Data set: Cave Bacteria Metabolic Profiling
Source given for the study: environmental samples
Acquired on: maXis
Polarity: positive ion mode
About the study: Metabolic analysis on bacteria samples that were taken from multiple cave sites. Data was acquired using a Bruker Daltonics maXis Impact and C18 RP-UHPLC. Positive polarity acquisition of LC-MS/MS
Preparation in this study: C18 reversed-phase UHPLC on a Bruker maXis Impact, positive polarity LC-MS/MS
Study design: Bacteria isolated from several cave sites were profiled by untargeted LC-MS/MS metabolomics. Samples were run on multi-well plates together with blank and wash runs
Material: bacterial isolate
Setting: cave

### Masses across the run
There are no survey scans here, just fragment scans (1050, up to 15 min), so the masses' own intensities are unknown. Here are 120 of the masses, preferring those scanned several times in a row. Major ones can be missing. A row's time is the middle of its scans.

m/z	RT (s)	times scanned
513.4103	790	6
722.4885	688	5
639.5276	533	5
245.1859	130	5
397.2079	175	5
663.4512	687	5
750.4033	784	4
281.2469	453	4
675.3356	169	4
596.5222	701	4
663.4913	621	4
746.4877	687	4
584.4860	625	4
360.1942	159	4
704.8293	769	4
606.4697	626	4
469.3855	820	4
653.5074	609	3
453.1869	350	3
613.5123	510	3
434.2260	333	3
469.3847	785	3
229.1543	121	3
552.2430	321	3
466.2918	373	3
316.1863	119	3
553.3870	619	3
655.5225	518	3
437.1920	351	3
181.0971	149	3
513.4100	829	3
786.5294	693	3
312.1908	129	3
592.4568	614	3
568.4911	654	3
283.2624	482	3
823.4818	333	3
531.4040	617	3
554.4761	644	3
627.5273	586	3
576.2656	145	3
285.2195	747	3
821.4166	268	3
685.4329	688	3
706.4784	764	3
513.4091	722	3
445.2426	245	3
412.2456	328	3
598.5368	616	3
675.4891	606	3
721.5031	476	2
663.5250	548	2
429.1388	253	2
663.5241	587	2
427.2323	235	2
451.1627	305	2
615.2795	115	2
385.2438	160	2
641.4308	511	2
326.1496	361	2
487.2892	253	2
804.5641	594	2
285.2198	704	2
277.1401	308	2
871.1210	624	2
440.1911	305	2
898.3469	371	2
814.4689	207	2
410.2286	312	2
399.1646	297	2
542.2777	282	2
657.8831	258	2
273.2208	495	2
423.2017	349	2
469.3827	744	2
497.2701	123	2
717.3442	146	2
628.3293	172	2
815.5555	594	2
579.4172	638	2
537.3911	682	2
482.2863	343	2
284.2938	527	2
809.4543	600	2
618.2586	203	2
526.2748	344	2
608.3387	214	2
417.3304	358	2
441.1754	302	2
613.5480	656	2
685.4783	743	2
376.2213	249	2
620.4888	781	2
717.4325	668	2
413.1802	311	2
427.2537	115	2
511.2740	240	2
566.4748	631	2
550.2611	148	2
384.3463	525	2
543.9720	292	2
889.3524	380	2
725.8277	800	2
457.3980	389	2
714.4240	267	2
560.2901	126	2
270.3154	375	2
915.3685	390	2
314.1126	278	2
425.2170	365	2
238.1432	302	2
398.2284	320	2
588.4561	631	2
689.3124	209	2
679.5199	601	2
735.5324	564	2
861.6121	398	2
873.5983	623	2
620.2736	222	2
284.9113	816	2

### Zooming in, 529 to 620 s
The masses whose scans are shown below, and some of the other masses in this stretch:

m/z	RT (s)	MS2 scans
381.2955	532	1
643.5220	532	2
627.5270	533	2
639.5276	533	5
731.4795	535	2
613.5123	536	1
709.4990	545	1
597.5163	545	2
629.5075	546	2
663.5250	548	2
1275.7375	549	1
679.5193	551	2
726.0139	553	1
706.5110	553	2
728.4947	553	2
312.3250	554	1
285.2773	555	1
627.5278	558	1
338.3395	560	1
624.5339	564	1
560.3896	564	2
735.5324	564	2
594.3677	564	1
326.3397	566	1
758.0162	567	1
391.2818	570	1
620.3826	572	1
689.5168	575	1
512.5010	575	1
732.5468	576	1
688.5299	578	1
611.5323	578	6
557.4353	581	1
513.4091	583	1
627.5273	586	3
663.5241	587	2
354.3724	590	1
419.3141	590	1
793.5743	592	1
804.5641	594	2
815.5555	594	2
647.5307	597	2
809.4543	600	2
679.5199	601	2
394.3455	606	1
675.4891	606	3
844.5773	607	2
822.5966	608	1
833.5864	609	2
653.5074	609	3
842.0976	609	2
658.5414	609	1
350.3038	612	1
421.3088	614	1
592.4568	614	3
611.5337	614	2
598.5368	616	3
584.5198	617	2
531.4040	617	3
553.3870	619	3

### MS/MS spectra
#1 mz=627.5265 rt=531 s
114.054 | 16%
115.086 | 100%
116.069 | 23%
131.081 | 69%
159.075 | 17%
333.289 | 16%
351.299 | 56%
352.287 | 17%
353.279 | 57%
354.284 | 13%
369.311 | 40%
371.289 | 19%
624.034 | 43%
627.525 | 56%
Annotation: By mass alone: 116.069 C5H10NO2+, 115.086 C5H11N2O+.

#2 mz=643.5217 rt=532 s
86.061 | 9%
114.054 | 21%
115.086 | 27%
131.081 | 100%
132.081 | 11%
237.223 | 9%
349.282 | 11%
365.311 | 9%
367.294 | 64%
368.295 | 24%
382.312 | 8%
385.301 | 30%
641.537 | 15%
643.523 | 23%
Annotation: Ion C36H71N2O7+, likely [M+H]+ of C36H70N2O7; structure open. (p = 0.84).
Peak assignments: 643.523 = C36H71N2O7+ (precursor); 367.294 = C21H39N2O3+; 237.223 = C16H29O+; 132.081 = C9H10N+; 131.081 = C5H11N2O2+; 115.086 = C5H11N2O+; 114.054 = C5H8NO2+; 86.061 = C4H8NO+

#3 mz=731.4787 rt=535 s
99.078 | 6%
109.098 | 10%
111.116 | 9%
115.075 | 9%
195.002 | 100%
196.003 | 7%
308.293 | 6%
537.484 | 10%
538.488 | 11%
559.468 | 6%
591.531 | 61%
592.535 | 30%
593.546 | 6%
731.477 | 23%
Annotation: Best ion formula, uncertain: C37H73NaO10P+. (p = 0.58).
Peak assignments: 731.477 = C37H73NaO10P+ (precursor); 195.002 = C3H9NaO6P+; 115.075 = C6H11O2+; 111.116 = C8H15+

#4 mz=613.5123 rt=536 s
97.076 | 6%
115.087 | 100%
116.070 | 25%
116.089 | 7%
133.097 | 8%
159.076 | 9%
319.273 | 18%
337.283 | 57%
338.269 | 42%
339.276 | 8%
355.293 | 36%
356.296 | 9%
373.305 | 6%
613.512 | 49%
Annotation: Ion C35H69N2O6+, likely [M+H]+ of C35H68N2O6; structure open. (p = 0.94).
Peak assignments: 613.512 = C35H69N2O6+ (precursor); 373.305 = C20H41N2O4+; 355.293 = C20H39N2O3+; 338.269 = C20H36NO3+; 337.283 = C20H37N2O2+; 319.273 = C20H35N2O+; 159.076 = C6H11N2O3+; 133.097 = C5H13N2O2+; 116.070 = C5H10NO2+; 115.087 = C5H11N2O+; 97.076 = C5H9N2+
Chance of each structure for C35H68N2O6 [M+H]+: CC(C)CCCCCCCCCC(O)CC(=O)OC(CCCCCCCCCC(C)C)CC(=O)NC(CCCN)C(=O)O (in silico), p=13%; something else, p=87%

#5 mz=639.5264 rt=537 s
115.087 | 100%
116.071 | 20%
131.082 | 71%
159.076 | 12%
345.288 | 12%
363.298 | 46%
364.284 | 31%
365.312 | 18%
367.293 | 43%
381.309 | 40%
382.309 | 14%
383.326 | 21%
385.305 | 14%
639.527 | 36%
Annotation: Ion C37H71N2O6+, likely [M+H]+ of C37H70N2O6; structure open. (p = 0.87). Class: Carboxylic acids and derivatives. This scan alone may not settle the call.
Peak assignments: 639.527 = C37H71N2O6+ (precursor); 385.305 = C21H41N2O4+; 383.326 = C22H43N2O3+; 381.309 = C22H41N2O3+; 367.293 = C21H39N2O3+; 364.284 = C22H38NO3+; 159.076 = C6H11N2O3+; 131.082 = C5H11N2O2+; 116.071 = C5H10NO2+; 115.087 = C5H11N2O+

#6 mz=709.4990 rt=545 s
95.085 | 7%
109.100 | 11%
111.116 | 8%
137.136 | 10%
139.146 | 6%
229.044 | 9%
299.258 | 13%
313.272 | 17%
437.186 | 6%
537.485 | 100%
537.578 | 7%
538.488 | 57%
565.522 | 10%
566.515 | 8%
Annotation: Ion C37H74O10P+, likely [M+H]+ of C37H73O10P; structure open. (p = 0.75).
Peak assignments: 565.522 = C36H69O4+; 313.272 = C19H37O3+; 299.258 = C18H35O3+; 139.146 = C10H19+; 111.116 = C8H15+; 109.100 = C8H13+; 95.085 = C7H11+

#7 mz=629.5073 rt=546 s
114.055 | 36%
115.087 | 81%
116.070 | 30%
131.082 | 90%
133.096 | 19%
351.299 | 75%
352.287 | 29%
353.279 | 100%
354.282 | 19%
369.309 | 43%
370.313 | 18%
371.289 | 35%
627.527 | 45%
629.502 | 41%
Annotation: By mass alone: 116.070 C5H10NO2+, 115.087 C5H11N2O+.

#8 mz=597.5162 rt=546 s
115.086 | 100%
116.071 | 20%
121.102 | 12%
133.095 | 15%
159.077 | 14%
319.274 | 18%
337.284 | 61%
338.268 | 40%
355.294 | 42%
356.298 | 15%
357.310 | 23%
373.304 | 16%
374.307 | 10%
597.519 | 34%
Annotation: Ion C35H69N2O5+, likely [M+H]+ of C35H68N2O5; structure open. (p = 0.95).
Peak assignments: 597.519 = C35H69N2O5+ (precursor); 373.304 = C20H41N2O4+; 357.310 = C20H41N2O3+; 355.294 = C20H39N2O3+; 338.268 = C20H36NO3+; 337.284 = C20H37N2O2+; 319.274 = C20H35N2O+; 159.077 = C6H11N2O3+; 121.102 = C9H13+; 116.071 = C5H10NO2+; 115.086 = C5H11N2O+
Chance of each structure for C35H68N2O5 [M+H]+: CCCCCCCCCCCCC(CC(=O)NC(CCCN)C(=O)O)OC(=O)CCCCCCCCCCCC(C)C (in silico), p=7%; CC(C)CCCCCCCCCCCC(=O)OC(CCCCCCCCCC(C)C)CC(=O)NC(CCCN)C(=O)O (in silico), p=5%; something else, p=88%

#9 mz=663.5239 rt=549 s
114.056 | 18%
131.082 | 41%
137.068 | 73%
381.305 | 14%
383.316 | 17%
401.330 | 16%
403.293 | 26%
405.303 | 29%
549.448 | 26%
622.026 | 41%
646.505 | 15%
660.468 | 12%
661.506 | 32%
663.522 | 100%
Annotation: Ion C37H72N2NaO6+, likely [M+Na]+ of C37H72N2O6; structure open. Another ion of the same compound would help confirm this. (p = 0.83).
Peak assignments: 663.522 = C37H72N2NaO6+ (precursor); 646.505 = C37H69NNaO6+; 403.293 = C22H40N2NaO3+; 401.330 = C23H45O5+; 137.068 = C5H10N2NaO+; 114.056 = C5H8NO2+

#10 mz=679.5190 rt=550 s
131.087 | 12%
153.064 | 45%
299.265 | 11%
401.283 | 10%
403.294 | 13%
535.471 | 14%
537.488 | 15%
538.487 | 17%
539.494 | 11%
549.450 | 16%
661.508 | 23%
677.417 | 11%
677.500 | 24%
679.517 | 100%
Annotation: Best ion formula, uncertain: C37H72N2NaO7+. Another ion of the same compound would help confirm this. (p = 0.71).
Peak assignments: 679.517 = C37H72N2NaO7+ (precursor); 661.508 = C37H70N2NaO6+; 538.487 = C33H64NO4+; 403.294 = C22H40N2NaO3+; 401.283 = C20H42NaO6+; 153.064 = C5H10N2NaO2+; 131.087 = C10H11+

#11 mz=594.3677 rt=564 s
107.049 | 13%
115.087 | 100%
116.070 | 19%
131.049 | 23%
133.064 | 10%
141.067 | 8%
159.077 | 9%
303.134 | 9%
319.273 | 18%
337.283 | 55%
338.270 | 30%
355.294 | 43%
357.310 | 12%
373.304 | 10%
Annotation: By mass alone: 116.070 C5H10NO2+, 115.087 C5H11N2O+.

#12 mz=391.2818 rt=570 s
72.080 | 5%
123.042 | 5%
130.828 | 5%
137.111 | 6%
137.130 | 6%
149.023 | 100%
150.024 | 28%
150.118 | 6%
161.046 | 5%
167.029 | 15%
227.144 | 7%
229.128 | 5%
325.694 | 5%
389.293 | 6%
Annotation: Ion formula C24H39O4+; adduct and structure open. (p = 0.95). Class: Benzene and substituted derivatives.
Peak assignments: 149.023 = C8H5O3+; 123.042 = C7H7O2+

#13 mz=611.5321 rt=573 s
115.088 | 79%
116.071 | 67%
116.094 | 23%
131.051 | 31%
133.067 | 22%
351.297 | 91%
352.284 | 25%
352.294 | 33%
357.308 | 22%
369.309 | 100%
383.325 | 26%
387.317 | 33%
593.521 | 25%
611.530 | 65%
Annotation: Ion C36H71N2O5+, likely [M+H]+ of C36H70N2O5; structure open. (p = 0.75). Class: Carboxylic acids and derivatives.
Peak assignments: 611.530 = C36H71N2O5+ (precursor); 593.521 = C36H69N2O4+; 383.325 = C22H43N2O3+; 369.309 = C21H41N2O3+; 357.308 = C20H41N2O3+; 352.284 = C21H38NO3+; 351.297 = C21H39N2O2+; 131.051 = C9H7O+; 116.071 = C5H10NO2+; 115.088 = C5H11N2O+
Chance of each structure for C36H70N2O5 [M+H]+: NAOrn 15:0/16:0, CCCCCCCCCCCCCCC(=O)OC(CCCCCCCC)CCCCCCC(=O)NC(CCCN)C(=O)O, p=20%; CCCCCCCCCCCCCC(=O)OC(CCCCCCCC)CCCCCCCC(=O)NC(CCCN)C(=O)O, p=16%; 5-amino-2-(9-decanoyloxyhenicosanoylamino)pentanoic acid, CCCCCCCCCCCCC(CCCCCCCC(=O)NC(CCCN)C(=O)O)OC(=O)CCCCCCCCC, p=3%; something else, p=61%

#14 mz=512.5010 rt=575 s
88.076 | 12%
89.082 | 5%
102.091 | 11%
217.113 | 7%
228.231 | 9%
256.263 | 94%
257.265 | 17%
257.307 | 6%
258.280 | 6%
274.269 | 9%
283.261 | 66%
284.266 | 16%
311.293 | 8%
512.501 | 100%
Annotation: Candidate ion formulas, none certain: C32H66NO3+, score 0.51. If C32H66NO3+: assigned ions: 311.293 C20H39O2+, 283.261 C18H35O2+, 258.280 C16H36NO+, 256.263 C16H34NO+, 228.231 C14H30NO+, 102.091 C5H12NO+, 88.076 C4H10NO+.

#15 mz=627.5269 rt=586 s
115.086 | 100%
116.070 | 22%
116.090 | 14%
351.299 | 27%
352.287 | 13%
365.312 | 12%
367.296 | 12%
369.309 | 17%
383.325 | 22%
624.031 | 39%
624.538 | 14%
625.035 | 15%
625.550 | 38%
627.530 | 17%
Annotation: By mass alone: 116.070 C5H10NO2+, 115.086 C5H11N2O+.

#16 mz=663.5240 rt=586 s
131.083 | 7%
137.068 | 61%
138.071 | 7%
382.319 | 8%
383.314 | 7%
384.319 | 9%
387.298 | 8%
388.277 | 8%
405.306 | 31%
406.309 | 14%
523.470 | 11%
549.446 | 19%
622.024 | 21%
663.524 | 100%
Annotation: No confident match or formula.

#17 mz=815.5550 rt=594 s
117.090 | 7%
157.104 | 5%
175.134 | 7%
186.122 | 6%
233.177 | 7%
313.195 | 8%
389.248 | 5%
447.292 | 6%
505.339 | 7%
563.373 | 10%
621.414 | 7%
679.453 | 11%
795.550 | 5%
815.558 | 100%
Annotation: Losses from the precursor: HF to 795.550.

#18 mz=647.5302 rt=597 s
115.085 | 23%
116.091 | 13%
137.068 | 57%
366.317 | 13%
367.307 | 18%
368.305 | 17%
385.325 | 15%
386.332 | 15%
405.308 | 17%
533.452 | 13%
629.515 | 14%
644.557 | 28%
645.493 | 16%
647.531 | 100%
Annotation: Losses from the precursor: H2O to 629.515. By mass alone: 115.085 C5H11N2O+.

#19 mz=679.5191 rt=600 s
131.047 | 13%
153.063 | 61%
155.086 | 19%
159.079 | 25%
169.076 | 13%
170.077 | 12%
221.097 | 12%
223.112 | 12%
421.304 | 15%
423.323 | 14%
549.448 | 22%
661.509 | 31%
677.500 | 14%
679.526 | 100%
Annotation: Losses from the precursor: H2O to 661.509.

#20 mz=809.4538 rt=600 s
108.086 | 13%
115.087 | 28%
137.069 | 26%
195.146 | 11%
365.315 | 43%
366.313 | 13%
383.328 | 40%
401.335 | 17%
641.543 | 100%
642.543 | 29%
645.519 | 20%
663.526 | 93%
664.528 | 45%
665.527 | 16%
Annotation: By mass alone: 115.087 C5H11N2O+.

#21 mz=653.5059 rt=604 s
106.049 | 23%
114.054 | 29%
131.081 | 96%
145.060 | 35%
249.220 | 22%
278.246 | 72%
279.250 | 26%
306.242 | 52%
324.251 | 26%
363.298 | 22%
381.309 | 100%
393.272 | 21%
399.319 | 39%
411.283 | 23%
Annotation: Ion C37H69N2O7+, likely [M+H]+ of C37H68N2O7; structure open. (p = 0.85).
Peak assignments: 411.283 = C22H39N2O5+; 399.319 = C22H43N2O4+; 381.309 = C22H41N2O3+; 324.251 = C19H34NO3+; 306.242 = C19H32NO2+; 278.246 = C18H32NO+; 145.060 = C5H9N2O3+; 131.081 = C5H11N2O2+; 114.054 = C5H8NO2+; 106.049 = C3H8NO3+
Chance of each structure for C37H68N2O7 [M+H]+: CCCCCCCC=CC(CCCCCCC(=O)NCC(=O)NC(CO)C(=O)O)OC(=O)CCCCCCCCCCCCCC, p=10%; something else, p=90%

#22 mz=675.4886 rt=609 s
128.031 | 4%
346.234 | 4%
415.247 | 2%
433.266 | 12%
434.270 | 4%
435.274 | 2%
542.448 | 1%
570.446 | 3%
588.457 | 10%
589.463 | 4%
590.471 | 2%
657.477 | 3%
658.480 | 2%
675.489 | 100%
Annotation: Comes out with scan 21, and together they fit one molecule, C37H68N2O7, as [M+H]+ there and [M+Na]+ here. So this ion is probably C37H68N2NaO7+.
Peak assignments: 675.489 = C37H68N2NaO7+ (precursor); 657.477 = C37H66N2NaO6+; 542.448 = C31H60NO6+; 433.266 = C22H38N2NaO5+; 346.234 = C19H33NNaO3+; 128.031 = C3H7NNaO3+

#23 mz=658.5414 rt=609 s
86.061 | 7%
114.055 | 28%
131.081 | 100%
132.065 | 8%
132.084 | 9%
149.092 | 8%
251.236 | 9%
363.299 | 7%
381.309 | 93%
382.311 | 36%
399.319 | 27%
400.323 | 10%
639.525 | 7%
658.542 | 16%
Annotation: Best ion formula, uncertain: C37H73N2O7+. What was isolated is the M+1 isotope of that ion. (p = 0.78)

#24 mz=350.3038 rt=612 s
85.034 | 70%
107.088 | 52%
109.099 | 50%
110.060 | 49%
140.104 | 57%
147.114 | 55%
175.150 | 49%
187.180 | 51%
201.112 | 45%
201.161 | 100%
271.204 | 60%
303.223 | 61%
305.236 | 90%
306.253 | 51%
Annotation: Best ion formula, uncertain: C22H40NO2+. Much of the strong signal is not assigned to this ion.

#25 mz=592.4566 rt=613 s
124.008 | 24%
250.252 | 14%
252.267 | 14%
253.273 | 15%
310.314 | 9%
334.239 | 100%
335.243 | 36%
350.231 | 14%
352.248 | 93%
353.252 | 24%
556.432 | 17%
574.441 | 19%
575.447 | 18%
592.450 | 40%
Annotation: Best ion formula, uncertain: C35H62NO6+. (p = 0.58).
Peak assignments: 574.441 = C35H60NO5+; 556.432 = C35H58NO4+; 352.248 = C20H34NO4+; 350.231 = C20H32NO4+; 334.239 = C20H32NO3+; 310.314 = C20H40NO+; 252.267 = C17H34N+; 250.252 = C17H32N+

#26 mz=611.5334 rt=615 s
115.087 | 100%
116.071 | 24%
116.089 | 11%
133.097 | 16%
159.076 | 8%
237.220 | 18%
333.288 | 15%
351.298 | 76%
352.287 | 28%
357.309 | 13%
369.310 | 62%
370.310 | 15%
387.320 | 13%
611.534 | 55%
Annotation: Ion C36H71N2O5+, likely [M+H]+ of C36H70N2O5; structure open. (p = 0.98). Class: Carboxylic acids and derivatives.
Peak assignments: 611.534 = C36H71N2O5+ (precursor); 387.320 = C21H43N2O4+; 369.310 = C21H41N2O3+; 357.309 = C20H41N2O3+; 352.287 = C21H38NO3+; 351.298 = C21H39N2O2+; 237.220 = C16H29O+; 159.076 = C6H11N2O3+; 133.097 = C5H13N2O2+; 116.071 = C5H10NO2+; 115.087 = C5H11N2O+
Chance of each structure for C36H70N2O5 [M+H]+: CCCCCCCCCCCCCC(CC(=O)NC(CCCN)C(=O)O)OC(=O)CCCCCCCCCCCC(C)C (in silico), p=8%; CCCCCCCCCCCCCCC(=O)OC(CCCCCCCCCCCCC)CC(=O)NC(CCCN)C(=O)O (in silico), p=3%; CC(C)CCCCCCCCCCCC(=O)OC(CCCCCCCCCCC(C)C)CC(=O)NC(CCCN)C(=O)O (in silico), p=3%; something else, p=86%

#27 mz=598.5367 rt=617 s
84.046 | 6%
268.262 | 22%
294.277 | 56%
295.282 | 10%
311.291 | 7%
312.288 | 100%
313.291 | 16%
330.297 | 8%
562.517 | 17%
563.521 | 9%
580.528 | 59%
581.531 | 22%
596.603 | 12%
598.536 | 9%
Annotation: Ion C36H72NO5+, likely [M+H]+ of C36H71NO5; structure open. (p = 0.77).
Peak assignments: 598.536 = C36H72NO5+ (precursor); 580.528 = C36H70NO4+; 562.517 = C36H68NO3+; 330.297 = C19H40NO3+; 312.288 = C19H38NO2+; 294.277 = C19H36NO+; 268.262 = C17H34NO+; 84.046 = C4H6NO+

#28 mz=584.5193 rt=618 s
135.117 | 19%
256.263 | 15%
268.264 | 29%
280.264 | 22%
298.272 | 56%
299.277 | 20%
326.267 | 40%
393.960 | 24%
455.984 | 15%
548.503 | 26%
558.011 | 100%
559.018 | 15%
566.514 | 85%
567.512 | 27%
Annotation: Losses from the precursor: H2O to 566.514, 2 H2O to 548.503.

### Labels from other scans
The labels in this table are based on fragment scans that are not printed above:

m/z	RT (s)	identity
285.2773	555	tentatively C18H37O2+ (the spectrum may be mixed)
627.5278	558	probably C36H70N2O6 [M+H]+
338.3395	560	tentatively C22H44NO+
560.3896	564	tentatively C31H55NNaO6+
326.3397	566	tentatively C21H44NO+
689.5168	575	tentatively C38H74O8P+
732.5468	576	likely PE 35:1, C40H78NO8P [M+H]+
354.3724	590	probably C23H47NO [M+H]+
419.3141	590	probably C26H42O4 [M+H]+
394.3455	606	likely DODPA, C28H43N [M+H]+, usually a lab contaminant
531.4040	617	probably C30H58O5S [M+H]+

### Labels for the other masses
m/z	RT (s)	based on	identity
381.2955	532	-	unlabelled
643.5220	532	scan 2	probably C36H70N2O7 [M+H]+
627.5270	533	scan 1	unlabelled
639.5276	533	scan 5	probably C37H70N2O6 [M+H]+
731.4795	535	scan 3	tentatively C37H73NaO10P+
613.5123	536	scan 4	probably C35H68N2O6 [M+H]+
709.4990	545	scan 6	probably C37H73O10P [M+H]+
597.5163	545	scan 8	probably C35H68N2O5 [M+H]+
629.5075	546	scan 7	unlabelled
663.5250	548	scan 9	probably C37H72N2O6 [M+Na]+
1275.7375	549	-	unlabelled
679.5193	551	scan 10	tentatively C37H72N2NaO7+
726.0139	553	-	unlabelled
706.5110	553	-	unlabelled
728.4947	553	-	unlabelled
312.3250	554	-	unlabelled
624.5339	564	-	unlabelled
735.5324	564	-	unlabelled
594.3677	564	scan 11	unlabelled
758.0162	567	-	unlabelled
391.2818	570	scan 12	C24H39O4+
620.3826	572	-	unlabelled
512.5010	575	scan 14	unlabelled
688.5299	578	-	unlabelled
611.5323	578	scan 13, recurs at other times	probably C36H70N2O5 [M+H]+ (perhaps background, or a peak's tail)
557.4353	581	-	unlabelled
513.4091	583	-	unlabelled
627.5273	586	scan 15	unlabelled
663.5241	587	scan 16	unlabelled
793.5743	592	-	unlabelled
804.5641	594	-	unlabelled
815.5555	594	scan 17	unlabelled
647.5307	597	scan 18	unlabelled
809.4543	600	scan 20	unlabelled
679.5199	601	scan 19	unlabelled
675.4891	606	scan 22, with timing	probably [M+Na]+ of the molecule that gives 653.5074 (C37H68N2O7)
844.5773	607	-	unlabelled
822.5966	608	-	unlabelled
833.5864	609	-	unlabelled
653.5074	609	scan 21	probably C37H68N2O7 [M+H]+
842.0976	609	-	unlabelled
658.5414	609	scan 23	perhaps an isotope peak of C37H73N2O7+
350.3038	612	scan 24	tentatively C22H40NO2+ (the spectrum may be mixed)
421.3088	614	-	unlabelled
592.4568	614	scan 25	tentatively C35H62NO6+
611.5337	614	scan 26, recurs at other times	probably C36H70N2O5 [M+H]+ (perhaps background, or a peak's tail)
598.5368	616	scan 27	probably C36H71NO5 [M+H]+
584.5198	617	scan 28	unlabelled
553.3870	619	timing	probably [M+Na]+ of the molecule that gives 531.4040 (C30H58O5S)

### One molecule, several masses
- At 609 s, 2 masses probably come from one molecule, C37H68N2O7: 653.5074 [M+H]+ and 675.4891 [M+Na]+.
- At 617 s, 2 masses probably come from one molecule, C30H58O5S: 531.4040 [M+H]+ and 553.3870 [M+Na]+.